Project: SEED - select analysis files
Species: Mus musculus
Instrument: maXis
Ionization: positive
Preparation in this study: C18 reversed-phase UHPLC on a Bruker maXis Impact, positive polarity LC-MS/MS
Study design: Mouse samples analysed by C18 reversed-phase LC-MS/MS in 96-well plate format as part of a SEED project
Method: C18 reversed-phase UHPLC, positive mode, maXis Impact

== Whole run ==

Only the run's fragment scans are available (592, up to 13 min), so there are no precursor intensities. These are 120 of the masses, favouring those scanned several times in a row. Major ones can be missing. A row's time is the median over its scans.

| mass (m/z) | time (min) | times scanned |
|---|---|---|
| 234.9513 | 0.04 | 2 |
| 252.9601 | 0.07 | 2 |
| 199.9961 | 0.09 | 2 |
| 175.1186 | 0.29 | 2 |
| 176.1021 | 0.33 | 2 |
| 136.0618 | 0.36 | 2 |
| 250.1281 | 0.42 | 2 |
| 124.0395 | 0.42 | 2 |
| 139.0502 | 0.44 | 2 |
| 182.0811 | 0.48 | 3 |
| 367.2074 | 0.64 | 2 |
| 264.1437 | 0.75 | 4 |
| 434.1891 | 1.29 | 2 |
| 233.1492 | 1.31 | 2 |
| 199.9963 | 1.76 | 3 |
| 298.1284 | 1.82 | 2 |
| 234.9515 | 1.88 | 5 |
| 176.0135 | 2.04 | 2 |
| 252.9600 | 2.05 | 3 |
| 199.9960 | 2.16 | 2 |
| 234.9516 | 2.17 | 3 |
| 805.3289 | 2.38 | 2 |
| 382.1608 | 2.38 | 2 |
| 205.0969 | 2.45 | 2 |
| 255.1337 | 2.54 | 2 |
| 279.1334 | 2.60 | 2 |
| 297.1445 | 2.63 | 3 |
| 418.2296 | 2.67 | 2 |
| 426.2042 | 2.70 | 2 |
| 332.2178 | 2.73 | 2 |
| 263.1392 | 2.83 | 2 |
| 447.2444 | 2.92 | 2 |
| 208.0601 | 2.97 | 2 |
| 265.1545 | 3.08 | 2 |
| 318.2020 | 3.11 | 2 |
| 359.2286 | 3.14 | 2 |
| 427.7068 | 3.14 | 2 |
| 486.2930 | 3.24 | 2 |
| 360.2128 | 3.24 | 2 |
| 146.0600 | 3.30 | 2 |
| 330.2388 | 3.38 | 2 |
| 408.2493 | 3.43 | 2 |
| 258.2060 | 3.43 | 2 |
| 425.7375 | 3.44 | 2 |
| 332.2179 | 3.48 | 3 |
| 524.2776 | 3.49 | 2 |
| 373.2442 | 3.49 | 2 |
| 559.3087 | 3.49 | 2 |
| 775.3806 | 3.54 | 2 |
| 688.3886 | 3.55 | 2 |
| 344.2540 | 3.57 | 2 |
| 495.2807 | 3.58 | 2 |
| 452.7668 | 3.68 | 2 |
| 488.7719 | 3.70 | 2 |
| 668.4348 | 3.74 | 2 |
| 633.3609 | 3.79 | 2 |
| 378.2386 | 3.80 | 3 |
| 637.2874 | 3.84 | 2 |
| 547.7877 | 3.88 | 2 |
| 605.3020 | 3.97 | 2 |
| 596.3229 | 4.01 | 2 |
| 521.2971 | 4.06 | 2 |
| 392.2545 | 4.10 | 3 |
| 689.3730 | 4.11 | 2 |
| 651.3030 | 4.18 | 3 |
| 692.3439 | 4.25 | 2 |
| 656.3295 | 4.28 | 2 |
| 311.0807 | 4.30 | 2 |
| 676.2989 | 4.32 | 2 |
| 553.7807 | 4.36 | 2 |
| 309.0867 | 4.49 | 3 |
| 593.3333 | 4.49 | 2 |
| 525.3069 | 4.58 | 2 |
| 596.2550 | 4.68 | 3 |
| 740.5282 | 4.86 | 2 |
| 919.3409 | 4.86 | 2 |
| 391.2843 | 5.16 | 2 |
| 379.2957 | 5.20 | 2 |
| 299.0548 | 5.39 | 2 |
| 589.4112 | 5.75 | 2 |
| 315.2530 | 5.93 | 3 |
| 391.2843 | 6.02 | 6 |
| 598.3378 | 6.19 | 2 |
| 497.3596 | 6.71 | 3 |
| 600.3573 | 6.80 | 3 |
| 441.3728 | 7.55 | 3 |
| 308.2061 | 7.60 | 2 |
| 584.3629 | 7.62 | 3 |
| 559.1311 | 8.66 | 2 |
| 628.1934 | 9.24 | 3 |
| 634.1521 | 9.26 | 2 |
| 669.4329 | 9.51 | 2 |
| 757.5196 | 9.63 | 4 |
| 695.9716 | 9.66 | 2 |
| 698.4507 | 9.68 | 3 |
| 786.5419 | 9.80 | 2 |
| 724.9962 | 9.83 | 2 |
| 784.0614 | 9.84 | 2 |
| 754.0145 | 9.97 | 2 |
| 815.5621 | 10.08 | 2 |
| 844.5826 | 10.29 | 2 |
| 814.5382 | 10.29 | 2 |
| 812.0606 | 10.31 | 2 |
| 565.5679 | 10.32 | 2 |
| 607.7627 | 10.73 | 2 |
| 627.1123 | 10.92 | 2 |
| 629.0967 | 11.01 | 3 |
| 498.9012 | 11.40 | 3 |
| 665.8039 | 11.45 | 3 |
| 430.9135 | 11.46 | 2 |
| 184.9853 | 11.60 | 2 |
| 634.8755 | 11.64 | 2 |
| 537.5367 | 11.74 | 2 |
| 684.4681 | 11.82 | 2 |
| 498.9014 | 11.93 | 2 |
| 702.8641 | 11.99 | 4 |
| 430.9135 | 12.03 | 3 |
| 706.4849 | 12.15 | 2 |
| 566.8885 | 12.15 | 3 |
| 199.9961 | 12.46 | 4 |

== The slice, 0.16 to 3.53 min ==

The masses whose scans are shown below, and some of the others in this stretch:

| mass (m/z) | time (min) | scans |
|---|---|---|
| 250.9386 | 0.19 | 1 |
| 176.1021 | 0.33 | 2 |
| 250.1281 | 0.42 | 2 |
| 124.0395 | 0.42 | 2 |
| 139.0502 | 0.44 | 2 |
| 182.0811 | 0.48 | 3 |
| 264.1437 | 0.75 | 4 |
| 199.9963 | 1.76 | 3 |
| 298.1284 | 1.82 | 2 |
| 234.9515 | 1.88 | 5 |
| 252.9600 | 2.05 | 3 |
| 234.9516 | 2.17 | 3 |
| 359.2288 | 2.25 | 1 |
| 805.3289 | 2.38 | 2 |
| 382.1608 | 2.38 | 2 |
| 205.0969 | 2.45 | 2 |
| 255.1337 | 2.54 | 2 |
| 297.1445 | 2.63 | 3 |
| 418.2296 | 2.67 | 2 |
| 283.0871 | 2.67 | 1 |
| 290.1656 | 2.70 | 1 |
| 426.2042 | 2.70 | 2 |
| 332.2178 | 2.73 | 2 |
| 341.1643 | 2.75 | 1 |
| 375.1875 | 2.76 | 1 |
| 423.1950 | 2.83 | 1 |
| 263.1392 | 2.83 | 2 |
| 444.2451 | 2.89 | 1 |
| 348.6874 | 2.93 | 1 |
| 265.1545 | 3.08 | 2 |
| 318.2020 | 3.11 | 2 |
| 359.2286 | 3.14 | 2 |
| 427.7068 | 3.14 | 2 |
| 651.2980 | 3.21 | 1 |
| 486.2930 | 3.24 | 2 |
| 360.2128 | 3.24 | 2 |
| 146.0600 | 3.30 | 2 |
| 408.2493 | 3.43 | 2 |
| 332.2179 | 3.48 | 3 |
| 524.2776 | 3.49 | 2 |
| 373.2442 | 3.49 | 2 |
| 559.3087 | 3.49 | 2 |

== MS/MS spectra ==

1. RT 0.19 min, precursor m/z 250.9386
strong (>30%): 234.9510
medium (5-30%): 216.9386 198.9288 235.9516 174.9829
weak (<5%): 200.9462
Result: Likely inorganic or metal-containing ion. Estimated probability 0.80.

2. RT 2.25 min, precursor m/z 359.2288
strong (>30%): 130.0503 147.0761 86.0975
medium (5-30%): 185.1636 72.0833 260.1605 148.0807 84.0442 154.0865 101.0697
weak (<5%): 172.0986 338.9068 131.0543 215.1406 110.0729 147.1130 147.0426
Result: C16H31N4O5+; most likely C16H30N4O5 as [M+H]+. No structure assigned. Estimated probability 0.98. Class: Polypeptides.
Candidates for C16H30N4O5 [M+H]+, with the chance of each: 21% Val-Leu-Gln, CC(C)CC(NC(=O)C(N)C(C)C)C(=O)NC(CCC(N)=O)C(=O)O; 12% Val-Ile-Gln, CCC(C)C(NC(=O)C(N)C(C)C)C(=O)NC(CCC(N)=O)C(=O)O; 67% other
Fragment ions: 84.0442 C4H6NO+; 130.0503 C5H8NO3+; 147.0761 C5H11N2O3+; 154.0865 C8H12NO2+; 260.1605 C11H22N3O4+ (loss of C5H9NO)

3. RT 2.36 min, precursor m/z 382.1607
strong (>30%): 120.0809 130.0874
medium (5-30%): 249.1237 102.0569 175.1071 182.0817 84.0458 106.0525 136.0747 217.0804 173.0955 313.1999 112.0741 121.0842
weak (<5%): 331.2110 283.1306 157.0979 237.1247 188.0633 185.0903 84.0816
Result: C17H24N3O7+; most likely C17H23N3O7 as [M+H]+. No structure assigned. Estimated probability 0.94. Class: Polypeptides.
Candidates for C17H23N3O7 [M+H]+, with the chance of each: 16% Phe-Glu-Ser, NC(Cc1ccccc1)C(=O)NC(CCC(=O)O)C(=O)NC(CO)C(=O)O; 4% Glu-Phe-Ser, NC(CCC(=O)O)C(=O)NC(Cc1ccccc1)C(=O)NC(CO)C(=O)O; 80% other
Fragment ions: 136.0747 C8H10NO+; 173.0955 C12H13O+; 175.1071 C7H15N2O3+; 182.0817 C9H12NO3+; 249.1237 C13H17N2O3+ (loss of C4H7NO4)

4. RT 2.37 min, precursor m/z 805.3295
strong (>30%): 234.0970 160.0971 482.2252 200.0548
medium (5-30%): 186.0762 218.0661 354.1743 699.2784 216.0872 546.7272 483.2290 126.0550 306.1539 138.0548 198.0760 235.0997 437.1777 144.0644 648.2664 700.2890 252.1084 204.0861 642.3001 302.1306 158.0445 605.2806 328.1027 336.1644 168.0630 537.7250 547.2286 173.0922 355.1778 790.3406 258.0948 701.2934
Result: By mass alone: 173.0922 C7H13N2O3+, 160.0971 C7H14NO3+, 138.0548 C7H8NO2+, 126.0550 C6H8NO2+.

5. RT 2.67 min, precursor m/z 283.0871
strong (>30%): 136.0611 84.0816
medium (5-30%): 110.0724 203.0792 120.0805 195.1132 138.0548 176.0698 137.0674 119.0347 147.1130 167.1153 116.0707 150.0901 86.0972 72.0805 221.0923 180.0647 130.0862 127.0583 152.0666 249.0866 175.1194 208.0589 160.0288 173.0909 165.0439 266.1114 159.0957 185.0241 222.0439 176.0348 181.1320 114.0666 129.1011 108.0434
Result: By mass alone: 138.0548 C7H8NO2+, 130.0862 C6H12NO2+, 116.0707 C5H10NO2+, 72.0805 C4H10N+.

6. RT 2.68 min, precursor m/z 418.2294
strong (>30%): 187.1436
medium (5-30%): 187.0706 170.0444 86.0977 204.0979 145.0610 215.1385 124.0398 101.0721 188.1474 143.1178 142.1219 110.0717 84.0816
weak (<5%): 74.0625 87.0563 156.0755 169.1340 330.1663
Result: C17H32N5O7+; most likely C17H31N5O7 as [M+H]+. No structure assigned. Estimated probability 0.97. Class: Polypeptides.
Candidates for C17H31N5O7 [M+H]+, with the chance of each: 10% CC(C)CC(NC(=O)C(N)C(C)O)C(=O)NC(CC(N)=O)C(=O)NC(C)C(=O)O (in silico); 4% CCC(C)C(NC(=O)C(N)C(C)O)C(=O)NC(CC(N)=O)C(=O)NC(C)C(=O)O (in silico); 86% other
Fragment ions: 84.0816 C5H10N+; 110.0717 C5H8N3+; 124.0398 C6H6NO2+; 142.1219 C8H16NO+; 143.1178 C7H15N2O+; 145.0610 C5H9N2O3+; 170.0444 C7H8NO4+; 187.0706 C7H11N2O4+; 187.1436 C9H19N2O2+; 204.0979 C7H14N3O4+; 215.1385 C10H19N2O3+

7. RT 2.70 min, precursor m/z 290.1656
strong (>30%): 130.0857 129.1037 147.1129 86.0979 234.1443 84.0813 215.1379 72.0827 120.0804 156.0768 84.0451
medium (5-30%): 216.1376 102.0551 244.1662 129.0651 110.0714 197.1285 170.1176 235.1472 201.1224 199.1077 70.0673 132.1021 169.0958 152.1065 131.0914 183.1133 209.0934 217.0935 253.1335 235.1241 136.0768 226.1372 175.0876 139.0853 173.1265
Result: By mass alone: 156.0768 C6H10N3O2+, 147.1129 C6H15N2O2+, 110.0714 C5H8N3+, 84.0813 C5H10N+. Often a marker: 110.0714 (histidine immonium), 84.0813 (lysine or pipecolate immonium); isomers are possible.

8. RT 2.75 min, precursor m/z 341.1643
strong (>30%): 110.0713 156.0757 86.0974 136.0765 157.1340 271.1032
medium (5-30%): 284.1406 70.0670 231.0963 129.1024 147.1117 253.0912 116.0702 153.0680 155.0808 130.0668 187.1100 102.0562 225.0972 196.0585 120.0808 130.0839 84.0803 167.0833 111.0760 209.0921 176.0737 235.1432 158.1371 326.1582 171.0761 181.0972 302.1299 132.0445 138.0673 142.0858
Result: By mass alone: 171.0761 C7H11N2O3+, 157.1340 C8H17N2O+, 129.1024 C6H13N2O+, 116.0702 C5H10NO2+, 110.0713 C5H8N3+, 84.0803 C5H10N+. Often a marker: 110.0713 (histidine immonium); isomers are possible.

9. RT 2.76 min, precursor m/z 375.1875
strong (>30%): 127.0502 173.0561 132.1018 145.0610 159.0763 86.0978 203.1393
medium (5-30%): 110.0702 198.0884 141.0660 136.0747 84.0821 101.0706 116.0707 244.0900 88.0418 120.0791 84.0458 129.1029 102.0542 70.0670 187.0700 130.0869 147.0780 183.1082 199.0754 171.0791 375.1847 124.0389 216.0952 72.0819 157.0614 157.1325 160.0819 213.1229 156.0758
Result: C15H27N4O7+; most likely C15H26N4O7 as [M+H]+. No structure assigned. Estimated probability 0.93.
Fragment ions: 101.0706 C4H9N2O+; 102.0542 C4H8NO2+; 116.0707 C5H10NO2+; 124.0389 C6H6NO2+; 127.0502 C5H7N2O2+; 129.1029 C6H13N2O+; 130.0869 C6H12NO2+; 132.1018 C6H14NO2+; 141.0660 C6H9N2O2+; 145.0610 C5H9N2O3+; 156.0758 C6H10N3O2+; 157.0614 C6H9N2O3+; 159.0763 C6H11N2O3+; 171.0791 C10H9N3+•; 173.0561 C6H9N2O4+; 183.1082 C4H15N4O4+ (loss of C11H12O3); 198.0884 C10H14O4+•; 199.0754 C13H11O2+; 203.1393 C9H19N2O3+ (loss of C6H8N2O4); 213.1229 C10H17N2O3+ (loss of C5H10N2O4); 375.1847 C15H27N4O7+ (precursor)

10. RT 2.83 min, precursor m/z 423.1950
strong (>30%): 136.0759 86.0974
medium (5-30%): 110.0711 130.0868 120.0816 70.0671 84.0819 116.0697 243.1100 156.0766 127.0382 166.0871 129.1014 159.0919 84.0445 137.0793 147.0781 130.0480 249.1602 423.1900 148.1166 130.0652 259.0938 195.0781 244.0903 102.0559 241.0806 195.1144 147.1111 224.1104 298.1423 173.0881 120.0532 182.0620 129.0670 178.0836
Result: By mass alone: 159.0919 C10H11N2+, 156.0766 C6H10N3O2+, 136.0759 C8H10NO+, 130.0868 C6H12NO2+, 130.0652 C9H8N+, 110.0711 C5H8N3+, 84.0445 C4H6NO+. Often a marker: 136.0759 (tyrosine immonium), 110.0711 (histidine immonium); isomers are possible.

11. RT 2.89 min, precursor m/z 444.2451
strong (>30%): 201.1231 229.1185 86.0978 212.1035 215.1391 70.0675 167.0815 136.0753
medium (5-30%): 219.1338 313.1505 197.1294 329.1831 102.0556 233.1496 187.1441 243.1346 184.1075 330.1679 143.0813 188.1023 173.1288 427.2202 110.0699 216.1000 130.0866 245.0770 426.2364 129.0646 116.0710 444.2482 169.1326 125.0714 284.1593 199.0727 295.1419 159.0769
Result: C19H34N5O7+; most likely C19H33N5O7 as [M+H]+. No structure assigned. Estimated probability 0.91.
Fragment ions: 102.0556 C4H8NO2+; 116.0710 C5H10NO2+; 125.0714 C6H9N2O+; 130.0866 C6H12NO2+; 136.0753 C8H10NO+; 143.0813 C6H11N2O2+; 159.0769 C6H11N2O3+; 167.0815 C8H11N2O2+; 169.1326 C9H17N2O+; 173.1288 C8H17N2O2+; 184.1075 C8H14N3O2+; 187.1441 C9H19N2O2+; 188.1023 C7H14N3O3+; 197.1294 C10H17N2O2+; 201.1231 C9H17N2O3+; 212.1035 C9H14N3O3+; 215.1391 C10H19N2O3+; 219.1338 C9H19N2O4+; 229.1185 C10H17N2O4+; 233.1496 C10H21N2O4+; 243.1346 C11H19N2O4+; 245.0770 C9H13N2O6+ (loss of C10H21N3O); 313.1505 C13H21N4O5+ (loss of C6H13NO2); 426.2364 C19H32N5O6+ (loss of H2O); 427.2202 C19H31N4O7+ (loss of NH3); 444.2482 C19H34N5O7+ (precursor)

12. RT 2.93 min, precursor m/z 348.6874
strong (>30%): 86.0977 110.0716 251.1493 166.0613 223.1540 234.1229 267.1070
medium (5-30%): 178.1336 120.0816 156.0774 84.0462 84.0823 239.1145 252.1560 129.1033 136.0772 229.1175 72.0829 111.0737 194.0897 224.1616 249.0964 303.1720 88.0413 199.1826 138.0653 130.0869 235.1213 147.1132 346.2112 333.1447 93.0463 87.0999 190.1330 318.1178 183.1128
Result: By mass alone: 147.1132 C6H15N2O2+, 130.0869 C6H12NO2+, 110.0716 C5H8N3+. Often a marker: 110.0716 (histidine immonium); isomers are possible.

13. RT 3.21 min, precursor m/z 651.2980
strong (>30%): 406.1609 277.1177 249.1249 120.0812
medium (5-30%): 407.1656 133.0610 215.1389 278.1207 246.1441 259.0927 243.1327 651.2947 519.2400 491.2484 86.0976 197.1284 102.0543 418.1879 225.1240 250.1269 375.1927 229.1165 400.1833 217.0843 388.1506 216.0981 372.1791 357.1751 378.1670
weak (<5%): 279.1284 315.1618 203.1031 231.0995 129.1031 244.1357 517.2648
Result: C29H43N6O11+; most likely C29H42N6O11 as [M+H]+. No structure assigned. Estimated probability 0.98. Class: Carboxylic acids and derivatives.
Candidates for C29H42N6O11 [M+H]+, with the chance of each: 13% CCC(C)C(NC(=O)C(CCC(=O)O)NC(=O)C(CCC(=O)O)NC(=O)C(N)Cc1ccccc1)C(=O)NC(CC(N)=O)C(=O)O (in silico); 87% other
Fragment ions: 102.0543 C4H8NO2+; 129.1031 C6H13N2O+; 133.0610 C4H9N2O3+; 197.1284 C10H17N2O2+; 215.1389 C10H19N2O3+; 216.0981 C8H14N3O4+; 225.1240 C11H17N2O3+; 231.0995 C10H11N6O+; 243.1327 C9H17N5O3+•; 246.1441 C10H20N3O4+; 259.0927 C10H15N2O6+; 277.1177 C14H17N2O4+; 315.1618 C8H23N6O7+; 357.1751 C14H29O10+; 375.1927 C20H27N2O5+; 388.1506 C19H22N3O6+; 400.1833 C16H26N5O7+; 406.1609 C19H24N3O7+; 519.2400 C20H35N6O10+ (loss of C9H8O); 651.2947 C29H43N6O11+ (precursor)

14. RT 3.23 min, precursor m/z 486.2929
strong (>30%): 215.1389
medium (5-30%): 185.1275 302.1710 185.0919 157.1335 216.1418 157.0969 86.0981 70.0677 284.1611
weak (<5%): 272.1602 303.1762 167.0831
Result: C22H40N5O7+; most likely C22H39N5O7 as [M+H]+. No structure assigned. Estimated probability 0.98. Class: Polypeptides.
Candidates for C22H39N5O7 [M+H]+, with the chance of each: 9% CC(C)CC(N)C(=O)NC(C)C(=O)NC(CO)C(=O)N1CCCC1C(=O)NC(C(=O)O)C(C)C (in silico); 3% CC(C)CC(NC(=O)C(C)N)C(=O)NC(CO)C(=O)N1CCCC1C(=O)NC(C(=O)O)C(C)C (in silico); 88% other
Fragment ions: 157.0969 C7H13N2O2+; 157.1335 C8H17N2O+; 185.0919 C8H13N2O3+; 185.1275 C9H17N2O2+; 215.1389 C10H19N2O3+; 284.1611 C13H22N3O4+; 302.1710 C13H24N3O5+ (loss of C9H16N2O2)

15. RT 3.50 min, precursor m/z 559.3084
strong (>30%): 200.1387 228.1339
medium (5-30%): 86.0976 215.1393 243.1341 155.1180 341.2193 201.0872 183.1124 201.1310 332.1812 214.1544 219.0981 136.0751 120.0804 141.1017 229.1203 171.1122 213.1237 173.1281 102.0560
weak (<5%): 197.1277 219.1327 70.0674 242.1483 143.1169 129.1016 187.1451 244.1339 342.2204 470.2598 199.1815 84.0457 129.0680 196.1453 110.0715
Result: C24H43N6O9+; most likely C24H42N6O9 as [M+H]+. No structure assigned. Estimated probability 0.96.
Fragment ions: 129.1016 C6H13N2O+; 136.0751 C8H10NO+; 141.1017 C7H13N2O+; 155.1180 C8H15N2O+; 171.1122 C8H15N2O2+; 173.1281 C8H17N2O2+; 183.1124 C9H15N2O2+; 197.1277 C10H17N2O2+; 200.1387 C9H18N3O2+; 201.0872 C8H13N2O4+; 213.1237 C10H17N2O3+; 214.1544 C10H20N3O2+; 215.1393 C10H19N2O3+; 228.1339 C10H18N3O3+; 229.1203 C11H13N6+; 243.1341 C11H19N2O4+; 332.1812 C14H26N3O6+

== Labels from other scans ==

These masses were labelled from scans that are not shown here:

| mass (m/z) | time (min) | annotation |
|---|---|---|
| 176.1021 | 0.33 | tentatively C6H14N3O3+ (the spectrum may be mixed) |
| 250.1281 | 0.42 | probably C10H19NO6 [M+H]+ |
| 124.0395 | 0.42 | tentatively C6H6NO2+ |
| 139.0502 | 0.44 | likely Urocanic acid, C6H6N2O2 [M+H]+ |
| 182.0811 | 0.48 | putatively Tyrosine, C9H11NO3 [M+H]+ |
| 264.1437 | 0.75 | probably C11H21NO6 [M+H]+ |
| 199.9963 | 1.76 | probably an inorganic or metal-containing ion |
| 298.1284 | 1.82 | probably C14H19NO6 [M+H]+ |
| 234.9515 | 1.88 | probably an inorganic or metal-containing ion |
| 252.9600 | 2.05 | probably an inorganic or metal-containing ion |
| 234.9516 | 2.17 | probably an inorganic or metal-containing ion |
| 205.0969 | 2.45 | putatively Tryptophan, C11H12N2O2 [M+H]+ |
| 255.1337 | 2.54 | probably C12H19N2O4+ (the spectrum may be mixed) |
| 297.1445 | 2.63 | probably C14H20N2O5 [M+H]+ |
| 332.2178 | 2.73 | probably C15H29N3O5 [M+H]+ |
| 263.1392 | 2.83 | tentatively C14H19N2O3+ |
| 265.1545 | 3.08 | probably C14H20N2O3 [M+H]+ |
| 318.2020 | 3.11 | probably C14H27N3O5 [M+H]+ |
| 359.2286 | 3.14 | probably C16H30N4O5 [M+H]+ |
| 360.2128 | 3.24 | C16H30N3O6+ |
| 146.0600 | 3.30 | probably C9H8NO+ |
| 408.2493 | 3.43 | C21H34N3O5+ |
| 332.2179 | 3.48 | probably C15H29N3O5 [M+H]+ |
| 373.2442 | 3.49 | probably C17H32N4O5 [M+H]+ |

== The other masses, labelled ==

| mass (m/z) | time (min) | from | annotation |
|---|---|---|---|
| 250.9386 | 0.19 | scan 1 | probably an inorganic or metal-containing ion |
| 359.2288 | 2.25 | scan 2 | probably C16H30N4O5 [M+H]+ |
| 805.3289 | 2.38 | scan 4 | unlabelled |
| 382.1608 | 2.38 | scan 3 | probably C17H23N3O7 [M+H]+ |
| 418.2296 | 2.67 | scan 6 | probably C17H31N5O7 [M+H]+ |
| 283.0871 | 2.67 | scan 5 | unlabelled |
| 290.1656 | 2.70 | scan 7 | unlabelled |
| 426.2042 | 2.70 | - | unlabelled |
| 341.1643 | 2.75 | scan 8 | unlabelled |
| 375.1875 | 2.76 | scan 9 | probably C15H26N4O7 [M+H]+ |
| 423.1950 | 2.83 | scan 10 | unlabelled |
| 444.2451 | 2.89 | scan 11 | probably C19H33N5O7 [M+H]+ |
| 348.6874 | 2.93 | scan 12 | unlabelled |
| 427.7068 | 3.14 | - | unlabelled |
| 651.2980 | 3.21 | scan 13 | probably C29H42N6O11 [M+H]+ |
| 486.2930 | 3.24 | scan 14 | probably C22H39N5O7 [M+H]+ |
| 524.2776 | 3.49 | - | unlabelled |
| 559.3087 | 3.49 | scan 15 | probably C24H42N6O9 [M+H]+ |